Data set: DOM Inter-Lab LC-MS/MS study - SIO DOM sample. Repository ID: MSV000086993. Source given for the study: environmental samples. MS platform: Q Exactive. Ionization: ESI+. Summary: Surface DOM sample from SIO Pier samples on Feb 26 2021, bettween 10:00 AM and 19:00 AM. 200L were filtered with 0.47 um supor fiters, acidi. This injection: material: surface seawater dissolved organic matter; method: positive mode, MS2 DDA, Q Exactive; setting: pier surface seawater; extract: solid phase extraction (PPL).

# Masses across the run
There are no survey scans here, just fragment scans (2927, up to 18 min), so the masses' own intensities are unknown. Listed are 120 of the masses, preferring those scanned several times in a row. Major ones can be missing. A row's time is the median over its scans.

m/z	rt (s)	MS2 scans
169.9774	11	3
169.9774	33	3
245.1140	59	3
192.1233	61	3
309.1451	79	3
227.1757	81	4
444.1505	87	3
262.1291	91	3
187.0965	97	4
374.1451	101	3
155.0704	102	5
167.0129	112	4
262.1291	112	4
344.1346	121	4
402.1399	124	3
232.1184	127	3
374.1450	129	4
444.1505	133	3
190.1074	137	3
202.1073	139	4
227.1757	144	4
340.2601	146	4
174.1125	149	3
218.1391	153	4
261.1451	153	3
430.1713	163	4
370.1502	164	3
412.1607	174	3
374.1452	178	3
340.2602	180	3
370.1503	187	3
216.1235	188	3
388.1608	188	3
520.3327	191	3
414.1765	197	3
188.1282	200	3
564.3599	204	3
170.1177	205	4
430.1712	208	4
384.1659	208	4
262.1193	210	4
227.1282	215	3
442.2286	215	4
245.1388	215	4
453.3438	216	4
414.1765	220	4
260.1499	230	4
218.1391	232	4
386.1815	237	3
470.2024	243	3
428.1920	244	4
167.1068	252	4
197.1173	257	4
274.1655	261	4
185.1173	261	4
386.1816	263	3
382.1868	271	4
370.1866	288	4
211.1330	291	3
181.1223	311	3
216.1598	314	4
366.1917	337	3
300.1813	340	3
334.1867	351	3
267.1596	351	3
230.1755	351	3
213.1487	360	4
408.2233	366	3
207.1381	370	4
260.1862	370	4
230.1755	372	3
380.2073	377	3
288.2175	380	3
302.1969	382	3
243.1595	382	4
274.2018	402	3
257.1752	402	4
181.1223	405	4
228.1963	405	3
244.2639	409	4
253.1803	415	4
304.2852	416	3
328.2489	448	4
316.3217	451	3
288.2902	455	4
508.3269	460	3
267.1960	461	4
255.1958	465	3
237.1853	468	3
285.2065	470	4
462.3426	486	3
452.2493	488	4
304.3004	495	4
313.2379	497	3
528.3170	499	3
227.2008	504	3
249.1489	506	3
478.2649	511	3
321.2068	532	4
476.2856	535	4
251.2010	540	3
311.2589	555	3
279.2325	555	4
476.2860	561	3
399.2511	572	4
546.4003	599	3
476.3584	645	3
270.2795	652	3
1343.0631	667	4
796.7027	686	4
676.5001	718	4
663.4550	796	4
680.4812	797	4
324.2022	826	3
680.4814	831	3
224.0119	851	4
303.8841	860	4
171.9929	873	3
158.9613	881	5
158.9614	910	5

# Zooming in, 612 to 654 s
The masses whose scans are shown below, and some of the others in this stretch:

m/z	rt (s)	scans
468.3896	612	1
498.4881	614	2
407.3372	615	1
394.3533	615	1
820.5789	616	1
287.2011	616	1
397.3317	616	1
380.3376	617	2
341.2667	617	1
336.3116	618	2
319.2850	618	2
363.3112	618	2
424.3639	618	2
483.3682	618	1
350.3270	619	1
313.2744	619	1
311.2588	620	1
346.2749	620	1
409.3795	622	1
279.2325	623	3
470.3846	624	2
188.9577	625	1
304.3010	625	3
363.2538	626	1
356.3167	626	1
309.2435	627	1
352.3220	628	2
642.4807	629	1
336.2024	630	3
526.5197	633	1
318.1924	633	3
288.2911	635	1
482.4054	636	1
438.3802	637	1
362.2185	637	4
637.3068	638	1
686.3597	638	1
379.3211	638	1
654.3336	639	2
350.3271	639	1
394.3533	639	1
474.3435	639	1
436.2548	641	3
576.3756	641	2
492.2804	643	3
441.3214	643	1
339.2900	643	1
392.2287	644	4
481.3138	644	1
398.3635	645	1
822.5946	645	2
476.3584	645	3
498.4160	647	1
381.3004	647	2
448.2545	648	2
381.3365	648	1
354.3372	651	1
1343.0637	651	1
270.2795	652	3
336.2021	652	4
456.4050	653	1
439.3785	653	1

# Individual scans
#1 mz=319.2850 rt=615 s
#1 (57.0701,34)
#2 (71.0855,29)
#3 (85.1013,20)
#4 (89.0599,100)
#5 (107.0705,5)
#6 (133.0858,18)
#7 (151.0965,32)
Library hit: Triethylene Glycol Monododecyl Ether; C18H38O4; [M+H]+; CCCCCCCCCCCCOCCOCCOCCO. The spectrum does not place double bonds or branches.
Peak assignments: 57.0701: C4H9+; 71.0855: C5H11+; 85.1013: C6H13+; 107.0705: C4H11O3+; 151.0965: C6H15O4+

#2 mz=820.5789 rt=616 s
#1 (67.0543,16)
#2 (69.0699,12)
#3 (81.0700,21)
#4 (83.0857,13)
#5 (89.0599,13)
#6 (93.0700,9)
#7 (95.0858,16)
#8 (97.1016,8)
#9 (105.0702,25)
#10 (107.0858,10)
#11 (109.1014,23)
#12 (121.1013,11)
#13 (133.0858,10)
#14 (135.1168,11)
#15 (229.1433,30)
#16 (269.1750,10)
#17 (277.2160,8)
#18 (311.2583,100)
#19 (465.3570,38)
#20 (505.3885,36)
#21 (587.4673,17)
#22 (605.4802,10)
Low-mass fragments fit 135.1168 C10H15+, 109.1014 C8H13+, 107.0858 C8H11+, 105.0702 C8H9+, 97.1016 C7H13+, 95.0858 C7H11+, 93.0700 C7H9+, 89.0599 C4H9O2+, 83.0857 C6H11+, 81.0700 C6H9+, 69.0699 C5H9+, 67.0543 C5H7+.

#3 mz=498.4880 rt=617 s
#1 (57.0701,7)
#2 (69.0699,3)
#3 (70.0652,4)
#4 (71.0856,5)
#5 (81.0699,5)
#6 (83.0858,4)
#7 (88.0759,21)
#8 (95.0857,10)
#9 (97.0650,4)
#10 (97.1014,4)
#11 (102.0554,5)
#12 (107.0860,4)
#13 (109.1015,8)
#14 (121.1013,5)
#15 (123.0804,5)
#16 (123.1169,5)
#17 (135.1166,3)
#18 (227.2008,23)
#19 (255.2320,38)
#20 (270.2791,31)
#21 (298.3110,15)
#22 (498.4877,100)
Tentative formulas, best first: C31H64NO3+ 0.89. Assuming C31H64NO3+: fragment formulas: 298.3110 C19H40NO+, 270.2791 C17H36NO+, 255.2320 C16H31O2+, 227.2008 C14H27O2+, 135.1166 C10H15+, 123.1169 C9H15+, 109.1015 C8H13+, 107.0860 C8H11+, 97.1014 C7H13+, 97.0650 C6H9O+, 95.0857 C7H11+, 83.0858 C6H11+, 81.0699 C6H9+, 71.0856 C5H11+, 69.0699 C5H9+, 57.0701 C4H9+.

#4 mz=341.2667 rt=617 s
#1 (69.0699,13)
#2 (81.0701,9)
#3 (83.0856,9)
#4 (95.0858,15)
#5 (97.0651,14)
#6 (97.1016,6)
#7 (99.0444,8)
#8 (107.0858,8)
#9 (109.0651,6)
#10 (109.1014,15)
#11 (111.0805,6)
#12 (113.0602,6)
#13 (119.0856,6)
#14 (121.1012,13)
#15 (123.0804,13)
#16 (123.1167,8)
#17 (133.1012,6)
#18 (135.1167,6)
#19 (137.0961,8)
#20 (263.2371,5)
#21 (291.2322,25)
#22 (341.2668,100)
Comes out with scan 1, and together they fit one molecule, C18H38O4, as [M+H]+ there and [M+Na]+ here. That would make the ion C18H38NaO4+.
Peak assignments: 69.0699: C5H9+; 81.0701: C6H9+; 83.0856: C6H11+; 95.0858: C7H11+; 97.0651: C6H9O+; 97.1016: C7H13+; 99.0444: C5H7O2+; 107.0858: C8H11+; 109.0651: C7H9O+; 109.1014: C8H13+; 111.0805: C7H11O+; 113.0602: C6H9O2+; 119.0856: C9H11+; 123.1167: C9H15+; 133.1012: C10H13+; 135.1167: C10H15+; 137.0961: C9H13O+; 263.2371: C18H31O+; 341.2668: C18H38NaO4+ precursor

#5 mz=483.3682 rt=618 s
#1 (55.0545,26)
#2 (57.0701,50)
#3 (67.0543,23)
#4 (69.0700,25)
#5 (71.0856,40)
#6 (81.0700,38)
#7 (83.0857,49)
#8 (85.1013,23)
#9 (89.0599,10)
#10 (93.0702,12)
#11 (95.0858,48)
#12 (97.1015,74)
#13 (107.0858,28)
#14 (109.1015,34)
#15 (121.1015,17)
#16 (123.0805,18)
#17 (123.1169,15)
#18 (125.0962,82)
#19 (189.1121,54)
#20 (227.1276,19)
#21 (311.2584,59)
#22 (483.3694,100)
Tentative formulas, best first: C28H51O6+ 0.89. The first would be C28H50O6 as [M+H]+. Assuming C28H51O6+: fragments: 311.2584 C19H35O3+, 227.1276 C12H19O4+, 189.1121 C9H17O4+, 125.0962 C8H13O+, 123.1169 C9H15+, 109.1015 C8H13+, 107.0858 C8H11+, 97.1015 C7H13+, 95.0858 C7H11+, 93.0702 C7H9+, 85.1013 C6H13+, 83.0857 C6H11+, 81.0700 C6H9+, 71.0856 C5H11+, 69.0700 C5H9+, 67.0543 C5H7+, 57.0701 C4H9+, 55.0545 C4H7+.

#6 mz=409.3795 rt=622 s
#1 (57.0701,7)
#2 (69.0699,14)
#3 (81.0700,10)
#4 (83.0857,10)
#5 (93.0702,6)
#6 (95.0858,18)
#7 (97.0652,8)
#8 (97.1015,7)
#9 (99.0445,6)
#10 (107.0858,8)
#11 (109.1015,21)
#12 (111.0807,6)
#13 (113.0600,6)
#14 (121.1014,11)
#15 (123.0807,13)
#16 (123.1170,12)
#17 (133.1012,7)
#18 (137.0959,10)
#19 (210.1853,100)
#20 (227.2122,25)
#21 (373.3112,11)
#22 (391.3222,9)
Best ion formula, uncertain: C25H49N2O2+. (p = 0.69).
Peak assignments: 57.0701: C4H9+; 69.0699: C5H9+; 81.0700: C6H9+; 83.0857: C6H11+; 93.0702: C7H9+; 95.0858: C7H11+; 97.0652: C6H9O+; 97.1015: C7H13+; 99.0445: C5H7O2+; 107.0858: C8H11+; 109.1015: C8H13+; 111.0807: C7H11O+; 113.0600: C6H9O2+; 123.1170: C9H15+; 133.1012: C10H13+; 137.0959: C9H13O+; 210.1853: C13H24NO+; 227.2122: C13H27N2O+

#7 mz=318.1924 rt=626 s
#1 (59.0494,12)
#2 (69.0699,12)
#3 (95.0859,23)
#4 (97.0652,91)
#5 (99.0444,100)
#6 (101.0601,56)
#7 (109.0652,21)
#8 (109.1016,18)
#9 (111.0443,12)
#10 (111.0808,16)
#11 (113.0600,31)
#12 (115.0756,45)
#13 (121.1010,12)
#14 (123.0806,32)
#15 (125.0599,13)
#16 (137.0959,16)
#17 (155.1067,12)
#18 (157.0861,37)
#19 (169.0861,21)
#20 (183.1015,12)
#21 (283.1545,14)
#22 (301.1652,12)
Likely formula C15H24O6 ([M+NH4]+, ion C15H28NO6+). (p = 0.87).
Possible structures for C15H24O6 [M+NH4]+ (probability): CC=COC1C(C2COC(C)(C)O2)OC2OC(C)(C)OC21 10%; none of these 90%
Peak assignments: 59.0494: C3H7O+; 69.0699: C5H9+; 95.0859: C7H11+; 97.0652: C6H9O+; 99.0444: C5H7O2+; 101.0601: C5H9O2+; 109.0652: C7H9O+; 109.1016: C8H13+; 111.0443: C6H7O2+; 111.0808: C7H11O+; 113.0600: C6H9O2+; 115.0756: C6H11O2+; 125.0599: C7H9O2+; 137.0959: C9H13O+; 155.1067: C9H15O2+; 157.0861: C8H13O3+; 169.0861: C9H13O3+; 183.1015: C10H15O3+; 283.1545: C15H23O5+ (loss of H2O + NH3); 301.1652: C15H25O6+ (loss of NH3)

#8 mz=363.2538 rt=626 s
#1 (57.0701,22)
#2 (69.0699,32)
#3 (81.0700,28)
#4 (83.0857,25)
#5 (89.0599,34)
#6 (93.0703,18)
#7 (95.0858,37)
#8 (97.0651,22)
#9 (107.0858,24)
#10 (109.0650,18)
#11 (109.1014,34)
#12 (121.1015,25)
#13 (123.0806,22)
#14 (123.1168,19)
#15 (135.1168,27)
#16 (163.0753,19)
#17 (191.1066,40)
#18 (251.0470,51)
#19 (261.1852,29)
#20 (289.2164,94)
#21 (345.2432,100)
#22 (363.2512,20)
Likely formula C22H34O4 ([M+H]+, ion C22H35O4+). (p = 0.71).
Peak assignments: 57.0701: C4H9+; 69.0699: C5H9+; 81.0700: C6H9+; 83.0857: C6H11+; 93.0703: C7H9+; 95.0858: C7H11+; 97.0651: C6H9O+; 107.0858: C8H11+; 109.0650: C7H9O+; 109.1014: C8H13+; 123.1168: C9H15+; 135.1168: C10H15+; 163.0753: C10H11O2+; 191.1066: C12H15O2+; 261.1852: C17H25O2+; 289.2164: C19H29O2+ (loss of C3H6O2); 345.2432: C22H33O3+ (loss of H2O); 363.2512: C22H35O4+ precursor

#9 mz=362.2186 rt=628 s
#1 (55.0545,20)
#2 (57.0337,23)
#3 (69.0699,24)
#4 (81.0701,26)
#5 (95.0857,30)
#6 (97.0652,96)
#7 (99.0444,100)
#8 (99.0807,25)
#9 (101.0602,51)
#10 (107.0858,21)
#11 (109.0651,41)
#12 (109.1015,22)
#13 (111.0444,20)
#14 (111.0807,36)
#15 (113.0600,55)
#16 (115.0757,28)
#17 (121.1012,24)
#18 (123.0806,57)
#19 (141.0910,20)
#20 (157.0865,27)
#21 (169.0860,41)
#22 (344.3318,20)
Likely formula C17H28O7 ([M+NH4]+, ion C17H32NO7+). (p = 0.86).
Peak assignments: 55.0545: C4H7+; 57.0337: C3H5O+; 69.0699: C5H9+; 81.0701: C6H9+; 95.0857: C7H11+; 97.0652: C6H9O+; 99.0444: C5H7O2+; 99.0807: C6H11O+; 101.0602: C5H9O2+; 107.0858: C8H11+; 109.0651: C7H9O+; 109.1015: C8H13+; 111.0444: C6H7O2+; 111.0807: C7H11O+; 113.0600: C6H9O2+; 115.0757: C6H11O2+; 141.0910: C8H13O2+; 157.0865: C8H13O3+; 169.0860: C9H13O3+

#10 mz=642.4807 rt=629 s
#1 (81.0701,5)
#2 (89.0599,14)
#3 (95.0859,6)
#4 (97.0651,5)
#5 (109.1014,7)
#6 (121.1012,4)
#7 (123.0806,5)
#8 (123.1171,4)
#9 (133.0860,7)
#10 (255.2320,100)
Likely formula C32H64O11 ([M+NH4]+, ion C32H68NO11+). (p = 0.84).
Possible structures for C32H64O11 [M+NH4]+ (probability): CCCCCCCCCCCCCC(=O)OCCOCCOCCOCCOCCOCCOCCOCCOCCO 46%; none of these 54%
Peak assignments: 81.0701: C6H9+; 89.0599: C4H9O2+; 95.0859: C7H11+; 97.0651: C6H9O+; 109.1014: C8H13+; 123.1171: C9H15+; 133.0860: C6H13O3+; 255.2320: C16H31O2+

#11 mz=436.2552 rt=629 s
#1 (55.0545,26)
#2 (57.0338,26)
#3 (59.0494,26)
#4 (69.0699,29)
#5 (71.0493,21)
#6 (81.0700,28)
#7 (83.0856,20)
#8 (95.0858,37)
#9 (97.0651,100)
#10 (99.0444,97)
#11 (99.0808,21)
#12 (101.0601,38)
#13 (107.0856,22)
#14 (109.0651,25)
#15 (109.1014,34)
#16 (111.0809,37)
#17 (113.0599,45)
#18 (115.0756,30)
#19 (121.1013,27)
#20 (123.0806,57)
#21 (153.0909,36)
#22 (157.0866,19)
Likely formula C20H34O9 ([M+NH4]+, ion C20H38NO9+). (p = 0.84).
Peak assignments: 55.0545: C4H7+; 57.0338: C3H5O+; 59.0494: C3H7O+; 69.0699: C5H9+; 71.0493: C4H7O+; 81.0700: C6H9+; 83.0856: C6H11+; 95.0858: C7H11+; 97.0651: C6H9O+; 99.0444: C5H7O2+; 99.0808: C6H11O+; 101.0601: C5H9O2+; 107.0856: C8H11+; 109.0651: C7H9O+; 109.1014: C8H13+; 111.0809: C7H11O+; 113.0599: C6H9O2+; 115.0756: C6H11O2+; 153.0909: C9H13O2+; 157.0866: C8H13O3+

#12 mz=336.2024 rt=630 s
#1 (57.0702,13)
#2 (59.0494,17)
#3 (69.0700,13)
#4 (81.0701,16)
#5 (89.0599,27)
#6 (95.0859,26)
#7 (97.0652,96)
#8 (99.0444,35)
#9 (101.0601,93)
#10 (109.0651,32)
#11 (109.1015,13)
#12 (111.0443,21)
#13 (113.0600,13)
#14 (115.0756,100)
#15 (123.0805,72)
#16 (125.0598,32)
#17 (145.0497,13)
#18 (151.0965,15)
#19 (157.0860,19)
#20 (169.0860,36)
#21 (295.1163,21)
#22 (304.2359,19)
Likely formula C15H26O7 ([M+NH4]+, ion C15H30NO7+). (p = 0.89).
Peak assignments: 57.0702: C4H9+; 59.0494: C3H7O+; 69.0700: C5H9+; 81.0701: C6H9+; 89.0599: C4H9O2+; 95.0859: C7H11+; 97.0652: C6H9O+; 99.0444: C5H7O2+; 101.0601: C5H9O2+; 109.0651: C7H9O+; 109.1015: C8H13+; 111.0443: C6H7O2+; 113.0600: C6H9O2+; 115.0756: C6H11O2+; 125.0598: C7H9O2+; 145.0497: C6H9O4+; 151.0965: C6H15O4+; 157.0860: C8H13O3+; 169.0860: C9H13O3+

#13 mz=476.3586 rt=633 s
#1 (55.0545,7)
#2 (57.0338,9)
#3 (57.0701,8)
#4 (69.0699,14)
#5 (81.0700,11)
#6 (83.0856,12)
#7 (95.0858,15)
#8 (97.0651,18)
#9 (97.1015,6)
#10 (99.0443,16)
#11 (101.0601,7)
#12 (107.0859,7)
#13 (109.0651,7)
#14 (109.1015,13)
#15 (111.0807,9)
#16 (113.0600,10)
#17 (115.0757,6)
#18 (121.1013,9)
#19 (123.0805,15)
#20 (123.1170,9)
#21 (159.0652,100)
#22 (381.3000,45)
Best ion formula, uncertain: C25H50NO7+.
Peak assignments: 55.0545: C4H7+; 57.0338: C3H5O+; 57.0701: C4H9+; 69.0699: C5H9+; 81.0700: C6H9+; 83.0856: C6H11+; 95.0858: C7H11+; 97.0651: C6H9O+; 97.1015: C7H13+; 99.0443: C5H7O2+; 101.0601: C5H9O2+; 107.0859: C8H11+; 109.0651: C7H9O+; 109.1015: C8H13+; 111.0807: C7H11O+; 113.0600: C6H9O2+; 115.0757: C6H11O2+; 123.1170: C9H15+; 159.0652: C7H11O4+; 381.3000: C23H41O4+

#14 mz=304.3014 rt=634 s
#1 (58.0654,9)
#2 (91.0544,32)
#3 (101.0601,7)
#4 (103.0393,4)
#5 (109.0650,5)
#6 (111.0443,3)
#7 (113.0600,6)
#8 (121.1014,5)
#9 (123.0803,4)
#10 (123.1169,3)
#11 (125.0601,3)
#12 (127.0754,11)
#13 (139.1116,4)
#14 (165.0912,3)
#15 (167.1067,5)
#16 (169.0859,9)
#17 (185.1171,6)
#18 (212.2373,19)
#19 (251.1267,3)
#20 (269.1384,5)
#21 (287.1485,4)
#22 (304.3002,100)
[M]+ of C21H38N; a weak lead is Benzododecinium, CCCCCCCCCCCC[N+](C)(C)Cc1ccccc1 or something close to it.

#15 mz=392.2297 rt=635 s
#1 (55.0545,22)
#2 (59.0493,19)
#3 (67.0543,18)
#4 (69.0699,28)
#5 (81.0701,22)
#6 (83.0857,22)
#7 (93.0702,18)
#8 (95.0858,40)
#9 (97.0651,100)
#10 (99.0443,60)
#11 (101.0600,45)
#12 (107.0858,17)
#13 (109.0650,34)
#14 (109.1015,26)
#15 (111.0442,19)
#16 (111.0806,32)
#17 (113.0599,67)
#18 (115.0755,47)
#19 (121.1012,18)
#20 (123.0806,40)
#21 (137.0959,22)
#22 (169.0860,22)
Best ion formula, uncertain: C18H34NO8+. (p = 0.64).
Peak assignments: 55.0545: C4H7+; 59.0493: C3H7O+; 67.0543: C5H7+; 69.0699: C5H9+; 81.0701: C6H9+; 83.0857: C6H11+; 93.0702: C7H9+; 95.0858: C7H11+; 97.0651: C6H9O+; 99.0443: C5H7O2+; 101.0600: C5H9O2+; 107.0858: C8H11+; 109.0650: C7H9O+; 109.1015: C8H13+; 111.0442: C6H7O2+; 111.0806: C7H11O+; 113.0599: C6H9O2+; 115.0755: C6H11O2+; 137.0959: C9H13O+; 169.0860: C9H13O3+

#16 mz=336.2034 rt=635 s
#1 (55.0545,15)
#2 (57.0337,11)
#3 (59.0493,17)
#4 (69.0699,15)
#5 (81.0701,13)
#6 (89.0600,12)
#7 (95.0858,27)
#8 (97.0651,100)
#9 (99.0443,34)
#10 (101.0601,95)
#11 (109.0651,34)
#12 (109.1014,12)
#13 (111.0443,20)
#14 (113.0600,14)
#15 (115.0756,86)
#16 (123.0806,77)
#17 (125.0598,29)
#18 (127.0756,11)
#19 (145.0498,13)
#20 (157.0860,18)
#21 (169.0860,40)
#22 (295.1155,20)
Likely formula C15H26O7 ([M+NH4]+, ion C15H30NO7+). (p = 0.89).
Peak assignments: 55.0545: C4H7+; 57.0337: C3H5O+; 59.0493: C3H7O+; 69.0699: C5H9+; 81.0701: C6H9+; 89.0600: C4H9O2+; 95.0858: C7H11+; 97.0651: C6H9O+; 99.0443: C5H7O2+; 101.0601: C5H9O2+; 109.0651: C7H9O+; 109.1014: C8H13+; 111.0443: C6H7O2+; 113.0600: C6H9O2+; 115.0756: C6H11O2+; 125.0598: C7H9O2+; 127.0756: C7H11O2+; 145.0498: C6H9O4+; 157.0860: C8H13O3+; 169.0860: C9H13O3+

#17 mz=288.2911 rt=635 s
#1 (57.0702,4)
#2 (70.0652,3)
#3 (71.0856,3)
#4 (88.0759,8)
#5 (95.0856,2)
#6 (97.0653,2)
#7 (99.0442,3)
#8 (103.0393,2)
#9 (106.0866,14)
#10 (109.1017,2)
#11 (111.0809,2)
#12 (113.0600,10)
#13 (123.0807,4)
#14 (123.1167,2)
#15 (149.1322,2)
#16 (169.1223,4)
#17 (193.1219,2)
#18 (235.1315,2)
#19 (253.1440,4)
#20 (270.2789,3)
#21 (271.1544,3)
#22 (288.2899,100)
Ion formula C17H38NO2+; adduct and structure open. A better scan would help confirm this. (p = 0.95).
Peak assignments: 57.0702: C4H9+; 71.0856: C5H11+; 95.0856: C7H11+; 97.0653: C6H9O+; 109.1017: C8H13+; 111.0809: C7H11O+; 123.1167: C9H15+; 149.1322: C11H17+; 270.2789: C17H36NO+ (loss of H2O); 288.2899: C17H38NO2+ precursor

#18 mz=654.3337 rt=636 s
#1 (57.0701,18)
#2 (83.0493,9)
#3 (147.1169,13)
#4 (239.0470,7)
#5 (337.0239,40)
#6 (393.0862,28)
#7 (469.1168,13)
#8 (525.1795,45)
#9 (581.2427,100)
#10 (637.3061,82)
Tentatively CC(C)(C)c1ccc(OP2(=O)OCC3(CO2)COP(=O)(Oc2ccc(C(C)(C)C)cc2C(C)(C)C)OC3)c(C(C)(C)C)c1 (C33H50O8P2, [M+NH4]+). (p = 0.66). Likely class: Organic phosphoric acids and derivatives.
Possible structures for C33H50O8P2 [M+NH4]+ (probability): CC(C)(C)c1ccc(OP2(=O)OCC3(CO2)COP(=O)(Oc2ccc(C(C)(C)C)cc2C(C)(C)C)OC3)c(C(C)(C)C)c1 66%; none of these 34%
Peak assignments: 57.0701: C4H9+; 83.0493: C5H7O+; 147.1169: C11H15+; 239.0470: C11H12O4P+; 337.0239: C11H15O8P2+; 393.0862: C15H23O8P2+; 469.1168: C21H27O8P2+; 525.1795: C25H35O8P2+; 581.2427: C29H43O8P2+ (loss of C4H11N); 637.3061: C33H51O8P2+ (loss of NH3)

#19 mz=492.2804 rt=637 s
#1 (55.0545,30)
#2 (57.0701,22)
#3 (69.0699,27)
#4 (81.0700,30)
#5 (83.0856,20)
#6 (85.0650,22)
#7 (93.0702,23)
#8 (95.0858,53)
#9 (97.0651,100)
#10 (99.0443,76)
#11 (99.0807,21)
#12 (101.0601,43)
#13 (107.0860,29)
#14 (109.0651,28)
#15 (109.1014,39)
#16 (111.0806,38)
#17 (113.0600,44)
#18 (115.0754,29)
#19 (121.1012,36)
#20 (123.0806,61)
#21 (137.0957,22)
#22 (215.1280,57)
Tentative formulas, best first: C23H42NO10+ 0.77; C27H42NO5S+ 0.14. The first would be C23H38O10 as [M+NH4]+. Assuming C23H42NO10+: peaks explained: 215.1280 C11H19O4+, 137.0957 C9H13O+, 115.0754 C6H11O2+, 113.0600 C6H9O2+, 111.0806 C7H11O+, 109.1014 C8H13+, 109.0651 C7H9O+, 107.0860 C8H11+, 101.0601 C5H9O2+, 99.0807 C6H11O+, 99.0443 C5H7O2+, 97.0651 C6H9O+, 95.0858 C7H11+, 93.0702 C7H9+, 85.0650 C5H9O+, 83.0856 C6H11+, 81.0700 C6H9+, 69.0699 C5H9+, 57.0701 C4H9+, 55.0545 C4H7+. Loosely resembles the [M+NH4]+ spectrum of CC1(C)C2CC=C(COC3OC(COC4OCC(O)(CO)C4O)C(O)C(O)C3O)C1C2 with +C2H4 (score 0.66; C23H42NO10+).

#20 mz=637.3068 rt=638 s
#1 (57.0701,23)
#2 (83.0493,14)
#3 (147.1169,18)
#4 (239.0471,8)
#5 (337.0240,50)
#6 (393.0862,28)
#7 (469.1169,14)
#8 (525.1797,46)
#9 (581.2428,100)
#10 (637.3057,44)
Appears at about the same time as scan 18, and together they fit one molecule, C33H50O8P2, as [M+NH4]+ there and [M+H]+ here. Tentatively CC(C)(C)c1ccc(OP2(=O)OCC3(CO2)COP(=O)(Oc2ccc(C(C)(C)C)cc2C(C)(C)C)OC3)c(C(C)(C)C)c1 (C33H50O8P2, [M+H]+). (p = 0.65).
Possible structures for C33H50O8P2 [M+H]+ (probability): CC(C)(C)c1ccc(OP2(=O)OCC3(CO2)COP(=O)(Oc2ccc(C(C)(C)C)cc2C(C)(C)C)OC3)c(C(C)(C)C)c1 65%; none of these 35%
Peak assignments: 57.0701: C4H9+; 83.0493: C5H7O+; 147.1169: C11H15+; 239.0471: C11H12O4P+; 337.0240: C11H15O8P2+; 393.0862: C15H23O8P2+; 469.1169: C21H27O8P2+; 525.1797: C25H35O8P2+; 581.2428: C29H43O8P2+ (loss of C4H8); 637.3057: C33H51O8P2+ precursor

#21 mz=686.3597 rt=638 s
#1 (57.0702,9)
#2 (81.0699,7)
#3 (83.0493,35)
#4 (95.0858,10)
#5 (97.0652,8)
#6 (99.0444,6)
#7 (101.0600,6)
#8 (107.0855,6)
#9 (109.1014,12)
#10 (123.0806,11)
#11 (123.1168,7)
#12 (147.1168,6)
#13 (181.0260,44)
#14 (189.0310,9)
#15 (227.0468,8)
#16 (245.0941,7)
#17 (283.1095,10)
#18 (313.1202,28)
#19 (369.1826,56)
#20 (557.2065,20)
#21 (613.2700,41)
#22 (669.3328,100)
Losses from the precursor: NH3 to 669.3328. Low-mass fragments fit 147.1168 C11H15+, 123.1168 C9H15+, 109.1014 C8H13+, 107.0855 C8H11+, 101.0600 C5H9O2+, 99.0444 C5H7O2+, 97.0652 C6H9O+, 95.0858 C7H11+, 83.0493 C5H7O+, 81.0699 C6H9+, 57.0702 C4H9+. Tentative formulas, best first: C40H49FN3O6+ 0.09.

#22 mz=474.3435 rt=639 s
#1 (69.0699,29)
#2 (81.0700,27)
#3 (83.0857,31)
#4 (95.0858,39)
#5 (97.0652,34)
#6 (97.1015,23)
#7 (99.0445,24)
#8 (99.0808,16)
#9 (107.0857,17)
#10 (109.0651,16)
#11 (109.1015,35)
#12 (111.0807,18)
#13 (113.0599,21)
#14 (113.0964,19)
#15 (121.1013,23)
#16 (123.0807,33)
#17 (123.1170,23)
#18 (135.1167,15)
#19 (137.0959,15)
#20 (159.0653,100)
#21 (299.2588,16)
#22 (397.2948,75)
Tentative formulas, best first: C25H48NO7+ 0.85. Assuming C25H48NO7+: fragments: 397.2948 C23H41O5+, 299.2588 C18H35O3+, 159.0653 C7H11O4+, 137.0959 C9H13O+, 135.1167 C10H15+, 123.1170 C9H15+, 113.0964 C7H13O+, 113.0599 C6H9O2+, 111.0807 C7H11O+, 109.1015 C8H13+, 109.0651 C7H9O+, 107.0857 C8H11+, 99.0808 C6H11O+, 99.0445 C5H7O2+, 97.1015 C7H13+, 97.0652 C6H9O+, 95.0858 C7H11+, 83.0857 C6H11+, 81.0700 C6H9+, 69.0699 C5H9+.

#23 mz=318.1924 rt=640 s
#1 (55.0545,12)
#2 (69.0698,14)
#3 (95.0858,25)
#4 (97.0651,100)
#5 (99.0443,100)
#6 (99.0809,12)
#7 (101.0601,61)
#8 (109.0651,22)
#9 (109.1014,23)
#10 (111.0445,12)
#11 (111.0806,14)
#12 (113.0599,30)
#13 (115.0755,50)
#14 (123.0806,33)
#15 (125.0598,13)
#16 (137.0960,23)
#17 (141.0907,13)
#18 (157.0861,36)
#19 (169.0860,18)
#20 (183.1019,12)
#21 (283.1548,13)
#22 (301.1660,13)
Likely formula C15H24O6 ([M+NH4]+, ion C15H28NO6+). (p = 0.87).
Possible structures for C15H24O6 [M+NH4]+ (probability): CC=COC1C(C2COC(C)(C)O2)OC2OC(C)(C)OC21 10%; none of these 90%
Peak assignments: 55.0545: C4H7+; 69.0698: C5H9+; 95.0858: C7H11+; 97.0651: C6H9O+; 99.0443: C5H7O2+; 99.0809: C6H11O+; 101.0601: C5H9O2+; 109.0651: C7H9O+; 109.1014: C8H13+; 111.0445: C6H7O2+; 111.0806: C7H11O+; 113.0599: C6H9O2+; 115.0755: C6H11O2+; 125.0598: C7H9O2+; 137.0960: C9H13O+; 141.0907: C8H13O2+; 157.0861: C8H13O3+; 169.0860: C9H13O3+; 183.1019: C10H15O3+; 283.1548: C15H23O5+ (loss of H2O + NH3); 301.1660: C15H25O6+ (loss of NH3)

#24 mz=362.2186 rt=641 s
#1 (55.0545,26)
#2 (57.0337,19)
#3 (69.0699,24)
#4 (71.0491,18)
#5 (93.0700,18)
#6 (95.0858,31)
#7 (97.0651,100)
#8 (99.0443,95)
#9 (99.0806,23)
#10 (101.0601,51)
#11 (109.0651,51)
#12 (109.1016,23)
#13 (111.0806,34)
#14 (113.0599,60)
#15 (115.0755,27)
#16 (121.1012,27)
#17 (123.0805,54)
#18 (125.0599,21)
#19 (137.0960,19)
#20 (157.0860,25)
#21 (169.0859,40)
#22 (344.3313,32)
Likely formula C17H28O7 ([M+NH4]+, ion C17H32NO7+). (p = 0.86).
Peak assignments: 55.0545: C4H7+; 57.0337: C3H5O+; 69.0699: C5H9+; 71.0491: C4H7O+; 93.0700: C7H9+; 95.0858: C7H11+; 97.0651: C6H9O+; 99.0443: C5H7O2+; 99.0806: C6H11O+; 101.0601: C5H9O2+; 109.0651: C7H9O+; 109.1016: C8H13+; 111.0806: C7H11O+; 113.0599: C6H9O2+; 115.0755: C6H11O2+; 125.0599: C7H9O2+; 137.0960: C9H13O+; 157.0860: C8H13O3+; 169.0859: C9H13O3+

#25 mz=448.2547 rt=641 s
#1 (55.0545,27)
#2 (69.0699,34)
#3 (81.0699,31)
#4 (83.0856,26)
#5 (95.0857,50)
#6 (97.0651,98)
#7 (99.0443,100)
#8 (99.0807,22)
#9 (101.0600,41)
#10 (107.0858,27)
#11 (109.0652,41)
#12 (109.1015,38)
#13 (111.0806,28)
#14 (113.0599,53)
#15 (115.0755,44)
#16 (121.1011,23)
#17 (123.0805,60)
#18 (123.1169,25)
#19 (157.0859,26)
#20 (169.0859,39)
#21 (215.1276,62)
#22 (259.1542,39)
Tentative formulas, best first: C21H38NO9+ 0.86. The first would be C21H34O9 as [M+NH4]+. Assuming C21H38NO9+: fragments: 259.1542 C13H23O5+, 215.1276 C11H19O4+, 169.0859 C9H13O3+, 157.0859 C8H13O3+, 123.1169 C9H15+, 115.0755 C6H11O2+, 113.0599 C6H9O2+, 111.0806 C7H11O+, 109.1015 C8H13+, 109.0652 C7H9O+, 107.0858 C8H11+, 101.0600 C5H9O2+, 99.0807 C6H11O+, 99.0443 C5H7O2+, 97.0651 C6H9O+, 95.0857 C7H11+, 83.0856 C6H11+, 81.0699 C6H9+, 69.0699 C5H9+, 55.0545 C4H7+.

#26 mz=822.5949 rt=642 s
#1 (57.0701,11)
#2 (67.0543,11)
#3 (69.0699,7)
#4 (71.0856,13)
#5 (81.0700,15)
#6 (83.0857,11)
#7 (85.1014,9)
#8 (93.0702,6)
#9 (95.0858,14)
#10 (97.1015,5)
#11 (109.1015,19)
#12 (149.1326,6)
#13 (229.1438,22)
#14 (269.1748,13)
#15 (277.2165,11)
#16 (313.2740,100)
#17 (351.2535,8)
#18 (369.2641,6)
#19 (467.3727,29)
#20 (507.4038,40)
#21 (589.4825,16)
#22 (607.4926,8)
Likely formula C43H80O13 ([M+NH4]+, ion C43H84NO13+). (p = 0.77).
Peak assignments: 57.0701: C4H9+; 67.0543: C5H7+; 69.0699: C5H9+; 71.0856: C5H11+; 81.0700: C6H9+; 83.0857: C6H11+; 85.1014: C6H13+; 93.0702: C7H9+; 95.0858: C7H11+; 97.1015: C7H13+; 109.1015: C8H13+; 149.1326: C11H17+; 229.1438: C12H21O4+; 269.1748: C15H25O4+; 277.2165: C18H29O2+; 313.2740: C19H37O3+; 351.2535: C21H35O4+; 369.2641: C21H37O5+; 467.3727: C28H51O5+

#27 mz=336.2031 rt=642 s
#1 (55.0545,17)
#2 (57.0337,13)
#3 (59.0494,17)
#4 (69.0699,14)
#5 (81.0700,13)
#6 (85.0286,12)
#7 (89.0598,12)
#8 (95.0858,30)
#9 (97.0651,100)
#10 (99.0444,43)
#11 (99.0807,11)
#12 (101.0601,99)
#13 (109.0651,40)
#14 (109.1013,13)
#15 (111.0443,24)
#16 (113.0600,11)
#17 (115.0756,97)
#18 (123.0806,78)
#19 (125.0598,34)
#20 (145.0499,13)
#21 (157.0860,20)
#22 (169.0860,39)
Likely formula C15H26O7 ([M+NH4]+, ion C15H30NO7+). (p = 0.89).
Peak assignments: 55.0545: C4H7+; 57.0337: C3H5O+; 59.0494: C3H7O+; 69.0699: C5H9+; 81.0700: C6H9+; 85.0286: C4H5O2+; 89.0598: C4H9O2+; 95.0858: C7H11+; 97.0651: C6H9O+; 99.0444: C5H7O2+; 99.0807: C6H11O+; 101.0601: C5H9O2+; 109.0651: C7H9O+; 109.1013: C8H13+; 111.0443: C6H7O2+; 113.0600: C6H9O2+; 115.0756: C6H11O2+; 125.0598: C7H9O2+; 145.0499: C6H9O4+; 157.0860: C8H13O3+; 169.0860: C9H13O3+

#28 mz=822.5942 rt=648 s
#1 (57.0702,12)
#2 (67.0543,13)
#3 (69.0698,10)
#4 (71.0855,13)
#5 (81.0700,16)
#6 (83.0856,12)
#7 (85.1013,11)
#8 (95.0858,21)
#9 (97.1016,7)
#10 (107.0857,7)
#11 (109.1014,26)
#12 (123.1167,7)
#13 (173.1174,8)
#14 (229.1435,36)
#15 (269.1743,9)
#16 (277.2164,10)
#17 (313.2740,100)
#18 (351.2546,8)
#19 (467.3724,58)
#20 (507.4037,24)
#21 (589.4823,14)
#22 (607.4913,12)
Likely formula C43H80O13 ([M+NH4]+, ion C43H84NO13+). (p = 0.77).
Peak assignments: 57.0702: C4H9+; 67.0543: C5H7+; 69.0698: C5H9+; 71.0855: C5H11+; 81.0700: C6H9+; 83.0856: C6H11+; 85.1013: C6H13+; 95.0858: C7H11+; 97.1016: C7H13+; 107.0857: C8H11+; 109.1014: C8H13+; 123.1167: C9H15+; 173.1174: C9H17O3+; 229.1435: C12H21O4+; 269.1743: C15H25O4+; 277.2164: C18H29O2+; 313.2740: C19H37O3+; 351.2546: C21H35O4+; 467.3724: C28H51O5+

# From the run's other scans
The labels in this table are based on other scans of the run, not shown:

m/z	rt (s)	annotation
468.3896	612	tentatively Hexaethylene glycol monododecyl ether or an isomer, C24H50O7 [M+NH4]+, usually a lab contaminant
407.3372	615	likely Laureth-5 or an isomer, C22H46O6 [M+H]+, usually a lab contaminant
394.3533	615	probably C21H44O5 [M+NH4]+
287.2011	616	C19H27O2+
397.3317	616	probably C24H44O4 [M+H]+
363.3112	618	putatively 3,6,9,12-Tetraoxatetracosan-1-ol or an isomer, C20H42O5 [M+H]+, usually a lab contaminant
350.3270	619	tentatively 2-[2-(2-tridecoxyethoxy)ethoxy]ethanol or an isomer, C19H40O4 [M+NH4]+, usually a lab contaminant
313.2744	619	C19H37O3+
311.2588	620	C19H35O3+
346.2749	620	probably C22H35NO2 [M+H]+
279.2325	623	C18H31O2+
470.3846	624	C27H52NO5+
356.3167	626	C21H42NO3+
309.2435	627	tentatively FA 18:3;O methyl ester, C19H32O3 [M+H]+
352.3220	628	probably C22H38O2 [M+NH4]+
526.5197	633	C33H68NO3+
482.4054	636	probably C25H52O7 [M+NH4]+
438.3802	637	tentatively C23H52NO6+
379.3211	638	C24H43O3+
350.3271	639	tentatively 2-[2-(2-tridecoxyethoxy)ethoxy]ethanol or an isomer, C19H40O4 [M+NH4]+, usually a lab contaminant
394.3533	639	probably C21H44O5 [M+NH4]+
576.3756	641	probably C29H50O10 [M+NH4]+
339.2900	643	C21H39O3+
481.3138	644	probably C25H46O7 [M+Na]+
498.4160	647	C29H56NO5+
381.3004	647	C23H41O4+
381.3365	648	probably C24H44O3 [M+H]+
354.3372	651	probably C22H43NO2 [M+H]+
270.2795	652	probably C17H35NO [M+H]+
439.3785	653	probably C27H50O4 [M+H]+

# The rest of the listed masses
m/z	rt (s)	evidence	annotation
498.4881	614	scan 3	unknown
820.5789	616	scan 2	unknown
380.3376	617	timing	probably [M+NH4]+ of the molecule that gives 363.3112 (putatively 3,6,9,12-Tetraoxatetracosan-1-ol or an isomer), usually a lab contaminant
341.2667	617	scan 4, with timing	probably [M+Na]+ of the molecule that gives 319.2850 (putatively Triethylene Glycol Monododecyl Ether or an isomer), usually a lab contaminant
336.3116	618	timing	probably [M+NH4]+ of the molecule that gives 319.2850 (putatively Triethylene Glycol Monododecyl Ether or an isomer), usually a lab contaminant
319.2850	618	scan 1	putatively Triethylene Glycol Monododecyl Ether or an isomer, C18H38O4 [M+H]+, usually a lab contaminant
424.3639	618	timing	probably [M+NH4]+ of the molecule that gives 407.3372 (likely Laureth-5 or an isomer), usually a lab contaminant
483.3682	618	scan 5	unknown
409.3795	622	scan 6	tentatively C25H49N2O2+
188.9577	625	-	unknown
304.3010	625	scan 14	tentatively Benzododecinium or an isomer, C21H38N [M]+, usually a lab contaminant
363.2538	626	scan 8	probably C22H34O4 [M+H]+
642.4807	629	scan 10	probably C32H64O11 [M+NH4]+
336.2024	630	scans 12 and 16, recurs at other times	probably C15H26O7 [M+NH4]+ (perhaps background, or a peak's tail)
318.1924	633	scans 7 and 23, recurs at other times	probably C15H24O6 [M+NH4]+ (perhaps background, or a peak's tail)
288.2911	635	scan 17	probably C17H38NO2+
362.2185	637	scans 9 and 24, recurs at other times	probably C17H28O7 [M+NH4]+ (perhaps background, or a peak's tail)
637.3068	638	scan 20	tentatively CC(C)(C)c1ccc(OP2(=O)OCC3(CO2)COP(=O)(Oc2ccc(C(C)(C)C)cc2C(C)(C)C)OC3)c(C(C)(C)C)c1, C33H50O8P2 [M+H]+, usually a lab contaminant
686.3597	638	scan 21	unknown
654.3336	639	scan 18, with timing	probably [M+NH4]+ of the molecule that gives 637.3068 (C33H50O8P2), usually a lab contaminant
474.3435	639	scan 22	unknown
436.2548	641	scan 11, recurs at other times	probably C20H34O9 [M+NH4]+ (perhaps background, or a peak's tail)
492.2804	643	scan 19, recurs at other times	unknown (perhaps background, or a peak's tail)
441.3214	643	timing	probably [M+H-H2O]+ of the molecule that gives 481.3138 (C25H46O7)
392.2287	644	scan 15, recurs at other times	tentatively C18H34NO8+ (perhaps background, or a peak's tail)
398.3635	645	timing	probably [M+NH4]+ of the molecule that gives 381.3365 (C24H44O3)
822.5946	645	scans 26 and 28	probably C43H80O13 [M+NH4]+
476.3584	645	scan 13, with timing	probably [M+NH4]+ of the molecule that gives 481.3138 (C25H46O7)
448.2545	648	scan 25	unknown
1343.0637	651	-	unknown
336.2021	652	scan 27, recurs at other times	probably C15H26O7 [M+NH4]+ (perhaps background, or a peak's tail)
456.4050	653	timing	probably [M+NH4]+ of the molecule that gives 439.3785 (C27H50O4)

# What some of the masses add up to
- At 615 s, 2 masses probably come from one molecule, likely Laureth-5 or an isomer (C22H46O6), usually a lab contaminant: 407.3372 [M+H]+ and 424.3639 [M+NH4]+.
- At 618 s, 3 masses probably come from one molecule, putatively Triethylene Glycol Monododecyl Ether or an isomer (C18H38O4), usually a lab contaminant: 319.2850 [M+H]+, 341.2667 [M+Na]+ and 336.3116 [M+NH4]+.
- At 618 s, 2 masses probably come from one molecule, putatively 3,6,9,12-Tetraoxatetracosan-1-ol or an isomer (C20H42O5), usually a lab contaminant: 363.3112 [M+H]+ and 380.3376 [M+NH4]+.
- At 638 s, 2 masses probably come from one molecule, tentatively CC(C)(C)c1ccc(OP2(=O)OCC3(CO2)COP(=O)(Oc2ccc(C(C)(C)C)cc2C(C)(C)C)OC3)c(C(C)(C)C)c1 (C33H50O8P2), usually a lab contaminant: 637.3068 [M+H]+ and 654.3336 [M+NH4]+.
- At 644 s, 3 masses probably come from one molecule, C25H46O7: 481.3138 [M+Na]+, 476.3584 [M+NH4]+ and 441.3214 [M+H-H2O]+.
- At 648 s, 2 masses probably come from one molecule, C24H44O3: 381.3365 [M+H]+ and 398.3635 [M+NH4]+.
- At 653 s, 2 masses probably come from one molecule, C27H50O4: 439.3785 [M+H]+ and 456.4050 [M+NH4]+.